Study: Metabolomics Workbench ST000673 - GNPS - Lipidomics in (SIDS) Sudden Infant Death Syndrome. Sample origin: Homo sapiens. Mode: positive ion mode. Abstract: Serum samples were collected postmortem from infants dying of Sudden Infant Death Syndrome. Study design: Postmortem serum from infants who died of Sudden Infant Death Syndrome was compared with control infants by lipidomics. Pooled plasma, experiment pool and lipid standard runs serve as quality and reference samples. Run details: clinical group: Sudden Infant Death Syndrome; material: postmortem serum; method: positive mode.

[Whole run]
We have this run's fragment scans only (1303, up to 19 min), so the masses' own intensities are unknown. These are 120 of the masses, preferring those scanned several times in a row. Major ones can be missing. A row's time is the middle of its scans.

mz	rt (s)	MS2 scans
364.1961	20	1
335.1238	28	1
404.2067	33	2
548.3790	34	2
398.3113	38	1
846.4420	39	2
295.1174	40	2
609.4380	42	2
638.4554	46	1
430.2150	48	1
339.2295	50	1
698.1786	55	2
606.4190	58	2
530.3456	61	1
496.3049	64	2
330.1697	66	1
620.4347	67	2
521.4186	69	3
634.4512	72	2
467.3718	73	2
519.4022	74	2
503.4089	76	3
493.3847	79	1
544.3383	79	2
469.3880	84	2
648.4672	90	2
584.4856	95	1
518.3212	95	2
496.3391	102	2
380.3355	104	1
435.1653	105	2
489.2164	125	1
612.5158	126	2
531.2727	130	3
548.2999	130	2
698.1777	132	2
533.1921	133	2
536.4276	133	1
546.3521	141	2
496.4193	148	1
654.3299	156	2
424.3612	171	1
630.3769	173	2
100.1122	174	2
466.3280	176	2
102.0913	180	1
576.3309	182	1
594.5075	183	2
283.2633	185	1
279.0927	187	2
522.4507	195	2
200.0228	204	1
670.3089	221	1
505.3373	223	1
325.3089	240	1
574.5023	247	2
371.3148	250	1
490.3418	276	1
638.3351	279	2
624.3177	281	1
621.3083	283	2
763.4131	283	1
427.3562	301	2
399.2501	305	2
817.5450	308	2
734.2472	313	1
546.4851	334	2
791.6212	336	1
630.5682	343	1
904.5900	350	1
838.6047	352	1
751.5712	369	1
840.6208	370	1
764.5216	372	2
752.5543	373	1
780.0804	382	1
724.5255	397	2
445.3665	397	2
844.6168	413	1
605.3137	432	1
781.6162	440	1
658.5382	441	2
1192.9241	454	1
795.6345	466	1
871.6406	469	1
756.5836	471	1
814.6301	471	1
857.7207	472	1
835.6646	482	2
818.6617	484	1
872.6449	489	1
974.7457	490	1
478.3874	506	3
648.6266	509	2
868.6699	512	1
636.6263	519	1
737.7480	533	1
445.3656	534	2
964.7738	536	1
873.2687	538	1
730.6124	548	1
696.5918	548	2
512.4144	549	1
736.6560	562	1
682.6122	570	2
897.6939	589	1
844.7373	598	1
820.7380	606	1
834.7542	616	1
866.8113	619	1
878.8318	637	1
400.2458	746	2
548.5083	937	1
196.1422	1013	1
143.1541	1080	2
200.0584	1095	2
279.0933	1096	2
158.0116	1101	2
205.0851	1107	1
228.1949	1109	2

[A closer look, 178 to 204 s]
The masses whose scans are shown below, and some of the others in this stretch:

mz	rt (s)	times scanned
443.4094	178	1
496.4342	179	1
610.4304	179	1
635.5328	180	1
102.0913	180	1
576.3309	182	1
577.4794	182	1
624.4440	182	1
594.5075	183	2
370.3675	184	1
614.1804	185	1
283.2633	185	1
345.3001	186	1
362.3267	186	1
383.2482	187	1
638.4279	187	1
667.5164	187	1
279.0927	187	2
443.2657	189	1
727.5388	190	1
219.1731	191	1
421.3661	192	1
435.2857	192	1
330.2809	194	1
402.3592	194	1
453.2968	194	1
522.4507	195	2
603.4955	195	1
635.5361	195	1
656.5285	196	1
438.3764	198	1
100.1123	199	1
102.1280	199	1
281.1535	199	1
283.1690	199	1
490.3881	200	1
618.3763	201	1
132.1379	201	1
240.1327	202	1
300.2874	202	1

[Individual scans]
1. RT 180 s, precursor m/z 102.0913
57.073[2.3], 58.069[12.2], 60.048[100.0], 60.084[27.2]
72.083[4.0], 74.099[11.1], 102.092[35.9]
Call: Tentative composition C5H12NO+.

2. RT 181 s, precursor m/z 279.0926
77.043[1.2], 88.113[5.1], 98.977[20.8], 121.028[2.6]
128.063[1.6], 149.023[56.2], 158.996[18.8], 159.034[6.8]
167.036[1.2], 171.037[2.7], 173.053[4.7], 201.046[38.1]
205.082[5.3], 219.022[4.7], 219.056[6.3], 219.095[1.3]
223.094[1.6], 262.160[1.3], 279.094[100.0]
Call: Composition C18H16OP+; not identified further.

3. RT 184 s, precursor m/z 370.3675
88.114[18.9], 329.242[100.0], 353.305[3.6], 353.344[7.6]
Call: Composition C23H48NO2+; not identified further. A better scan would help confirm this. Much of the strong signal is not assigned to this ion.

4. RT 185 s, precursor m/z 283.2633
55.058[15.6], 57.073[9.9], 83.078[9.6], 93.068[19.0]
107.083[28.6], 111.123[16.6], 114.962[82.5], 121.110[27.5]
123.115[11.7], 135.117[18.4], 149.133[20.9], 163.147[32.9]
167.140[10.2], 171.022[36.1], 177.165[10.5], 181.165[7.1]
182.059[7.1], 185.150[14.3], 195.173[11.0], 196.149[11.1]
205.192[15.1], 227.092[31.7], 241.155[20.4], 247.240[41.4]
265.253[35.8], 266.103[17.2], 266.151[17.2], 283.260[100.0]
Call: Neutral losses: H2O to 265.253.

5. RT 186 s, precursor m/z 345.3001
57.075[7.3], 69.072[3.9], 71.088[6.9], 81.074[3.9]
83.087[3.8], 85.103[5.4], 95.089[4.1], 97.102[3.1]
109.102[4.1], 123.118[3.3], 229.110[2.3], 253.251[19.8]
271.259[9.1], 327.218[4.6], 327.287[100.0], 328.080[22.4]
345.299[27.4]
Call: Tentative composition C20H41O4+. A better scan would help confirm this.

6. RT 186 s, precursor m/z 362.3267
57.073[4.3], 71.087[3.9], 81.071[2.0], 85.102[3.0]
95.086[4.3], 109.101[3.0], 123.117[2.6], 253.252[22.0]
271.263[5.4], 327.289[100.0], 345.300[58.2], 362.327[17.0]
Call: Likely the lipid MG 17:0 (C20H40O4, [M+NH4]+). Confidence 0.83.
Fragment ions:
95.086 = C7H11+
253.252 = C17H33O+
271.263 = C17H35O2+ (C3H9NO2 lost)
327.289 = C20H39O3+ (H2O + NH3 lost)
345.300 = C20H41O4+ (NH3 lost)
362.327 = precursor

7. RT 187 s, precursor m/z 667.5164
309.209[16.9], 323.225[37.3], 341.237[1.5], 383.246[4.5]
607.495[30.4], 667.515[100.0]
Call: Neutral losses: C2H4O2 to 607.495. Formula candidates: C38H72N2O5P+, score 0.17.

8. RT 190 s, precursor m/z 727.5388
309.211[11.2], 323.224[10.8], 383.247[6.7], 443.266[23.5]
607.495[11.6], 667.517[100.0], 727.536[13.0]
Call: Formula candidates: C40H76N2O7P+, score 0.13.

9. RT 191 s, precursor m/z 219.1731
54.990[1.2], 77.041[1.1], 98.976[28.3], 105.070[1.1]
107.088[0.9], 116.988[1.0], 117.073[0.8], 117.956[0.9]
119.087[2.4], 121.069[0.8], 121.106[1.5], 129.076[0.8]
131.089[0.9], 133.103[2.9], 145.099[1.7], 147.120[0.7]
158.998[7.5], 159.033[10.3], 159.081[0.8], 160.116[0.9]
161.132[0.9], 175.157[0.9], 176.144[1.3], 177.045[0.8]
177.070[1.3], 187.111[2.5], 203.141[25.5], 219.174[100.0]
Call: Composition C15H23O+; not identified further. A better scan would help confirm this.

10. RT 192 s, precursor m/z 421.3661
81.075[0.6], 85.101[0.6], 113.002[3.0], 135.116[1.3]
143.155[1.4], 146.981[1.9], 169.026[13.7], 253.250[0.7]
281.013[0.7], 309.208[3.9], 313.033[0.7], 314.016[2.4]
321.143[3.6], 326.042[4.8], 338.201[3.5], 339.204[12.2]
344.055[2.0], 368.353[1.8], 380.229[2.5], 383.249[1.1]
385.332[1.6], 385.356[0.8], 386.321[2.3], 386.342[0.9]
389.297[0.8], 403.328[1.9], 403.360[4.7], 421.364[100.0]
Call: By mass alone: 143.155 C8H19N2+, 135.116 C10H15+.

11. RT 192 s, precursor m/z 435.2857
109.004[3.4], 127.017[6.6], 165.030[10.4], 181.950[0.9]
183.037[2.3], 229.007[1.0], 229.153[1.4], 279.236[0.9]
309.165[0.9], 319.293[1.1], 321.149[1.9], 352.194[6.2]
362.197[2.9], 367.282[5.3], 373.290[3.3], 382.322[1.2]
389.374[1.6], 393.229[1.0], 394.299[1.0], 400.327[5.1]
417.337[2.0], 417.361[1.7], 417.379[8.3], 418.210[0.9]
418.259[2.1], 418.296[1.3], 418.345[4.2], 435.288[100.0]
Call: Tentative composition C22H44O6P+. Another ion of the same compound would help confirm this.

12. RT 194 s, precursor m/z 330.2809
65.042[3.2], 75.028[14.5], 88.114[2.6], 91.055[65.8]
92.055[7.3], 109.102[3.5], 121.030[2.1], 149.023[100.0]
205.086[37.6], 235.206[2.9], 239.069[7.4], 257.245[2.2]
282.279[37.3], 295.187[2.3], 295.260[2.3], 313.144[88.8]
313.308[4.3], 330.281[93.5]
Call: Neutral losses: CH4S to 282.279. By mass alone: 91.055 C7H7+. Possible markers: 91.055 (benzyl or tropylium).

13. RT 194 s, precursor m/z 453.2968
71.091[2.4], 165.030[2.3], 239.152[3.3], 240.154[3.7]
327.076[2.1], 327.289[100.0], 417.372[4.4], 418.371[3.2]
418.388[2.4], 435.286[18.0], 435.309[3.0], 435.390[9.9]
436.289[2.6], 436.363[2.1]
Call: C22H46O7P+; most likely C22H45O7P as [M+H]+. No structure assigned. Confidence 0.72. Likely class: Glycerophospholipids. A better scan would help confirm this.
Fragment ions:
327.289 = C20H39O3+ (C2H7O4P lost)
435.286 = C22H44O6P+ (H2O lost)

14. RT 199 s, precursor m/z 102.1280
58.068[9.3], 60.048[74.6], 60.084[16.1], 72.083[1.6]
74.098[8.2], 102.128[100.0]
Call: Tentative composition C6H16N+.

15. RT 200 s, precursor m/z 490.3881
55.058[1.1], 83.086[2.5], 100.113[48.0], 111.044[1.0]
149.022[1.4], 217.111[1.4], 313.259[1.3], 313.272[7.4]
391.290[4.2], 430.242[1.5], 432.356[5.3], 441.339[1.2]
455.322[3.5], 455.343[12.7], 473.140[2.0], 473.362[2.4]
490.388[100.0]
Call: C30H52NO4+; most likely C30H51NO4 as [M+H]+. No structure assigned. A better scan would help confirm this. Confidence 0.81.
Fragment ions:
83.086 = C6H11+
100.113 = C6H14N+
473.362 = C30H49O4+ (NH3 lost)
490.388 = precursor

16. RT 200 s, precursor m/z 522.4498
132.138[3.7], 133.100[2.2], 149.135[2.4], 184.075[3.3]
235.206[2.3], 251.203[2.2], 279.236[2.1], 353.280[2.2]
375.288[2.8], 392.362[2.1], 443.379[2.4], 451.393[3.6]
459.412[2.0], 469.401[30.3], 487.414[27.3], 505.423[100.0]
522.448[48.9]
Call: Neutral losses: NH3 to 505.423, H2O + NH3 to 487.414.

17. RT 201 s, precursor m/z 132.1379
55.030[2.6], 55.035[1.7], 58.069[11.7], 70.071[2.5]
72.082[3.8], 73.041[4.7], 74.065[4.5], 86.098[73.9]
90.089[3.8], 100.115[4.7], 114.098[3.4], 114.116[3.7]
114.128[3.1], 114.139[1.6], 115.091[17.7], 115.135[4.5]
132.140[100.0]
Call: Tentative composition C7H18NO+. This spectrum alone may not be enough to confirm it.

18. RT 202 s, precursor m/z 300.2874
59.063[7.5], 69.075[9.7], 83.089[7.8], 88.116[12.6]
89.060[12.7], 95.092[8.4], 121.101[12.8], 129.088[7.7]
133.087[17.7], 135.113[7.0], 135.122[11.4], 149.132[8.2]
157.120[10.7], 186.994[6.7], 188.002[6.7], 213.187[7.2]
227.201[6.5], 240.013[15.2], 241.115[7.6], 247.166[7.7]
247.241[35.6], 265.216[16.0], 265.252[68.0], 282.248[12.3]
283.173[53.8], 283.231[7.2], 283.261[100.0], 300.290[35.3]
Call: Composition C18H38NO2+; not identified further. A better scan would help confirm this.

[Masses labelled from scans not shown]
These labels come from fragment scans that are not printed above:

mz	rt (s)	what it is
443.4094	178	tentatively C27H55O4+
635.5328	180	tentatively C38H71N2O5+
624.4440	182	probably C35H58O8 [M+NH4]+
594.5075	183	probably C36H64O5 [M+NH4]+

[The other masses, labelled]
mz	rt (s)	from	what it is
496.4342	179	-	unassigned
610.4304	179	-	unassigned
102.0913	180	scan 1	tentatively C5H12NO+
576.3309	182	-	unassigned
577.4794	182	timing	probably [M+H]+ of the molecule that gives 594.5075 (C36H64O5)
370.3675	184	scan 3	probably C23H48NO2+ (the spectrum may be mixed)
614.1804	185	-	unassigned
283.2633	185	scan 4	unassigned
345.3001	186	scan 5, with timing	probably [M+H]+ of the molecule that gives 362.3267 (likely MG 17:0)
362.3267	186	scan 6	likely MG 17:0, C20H40O4 [M+NH4]+
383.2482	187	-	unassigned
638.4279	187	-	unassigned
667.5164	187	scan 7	unassigned
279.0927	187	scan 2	probably C18H16OP+
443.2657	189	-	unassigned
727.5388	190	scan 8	unassigned
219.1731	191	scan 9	probably C15H23O+
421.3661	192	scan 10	unassigned
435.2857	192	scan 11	tentatively C22H44O6P+
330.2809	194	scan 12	unassigned
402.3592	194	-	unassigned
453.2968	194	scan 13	probably C22H45O7P [M+H]+
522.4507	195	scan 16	unassigned
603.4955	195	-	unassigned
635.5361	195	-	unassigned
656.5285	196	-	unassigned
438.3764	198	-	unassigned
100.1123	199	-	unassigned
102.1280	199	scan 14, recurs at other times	tentatively C6H16N+ (perhaps background, or a peak's tail)
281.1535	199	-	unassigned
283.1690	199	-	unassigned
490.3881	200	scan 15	probably C30H51NO4 [M+H]+
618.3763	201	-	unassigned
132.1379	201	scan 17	tentatively C7H18NO+
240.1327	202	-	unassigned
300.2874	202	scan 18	probably C18H38NO2+

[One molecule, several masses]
- At 183 s, 2 masses probably come from one molecule, C36H64O5: 594.5075 [M+NH4]+ and 577.4794 [M+H]+.
- At 186 s, 2 masses probably come from one molecule, likely MG 17:0 (C20H40O4): 362.3267 [M+NH4]+ and 345.3001 [M+H]+.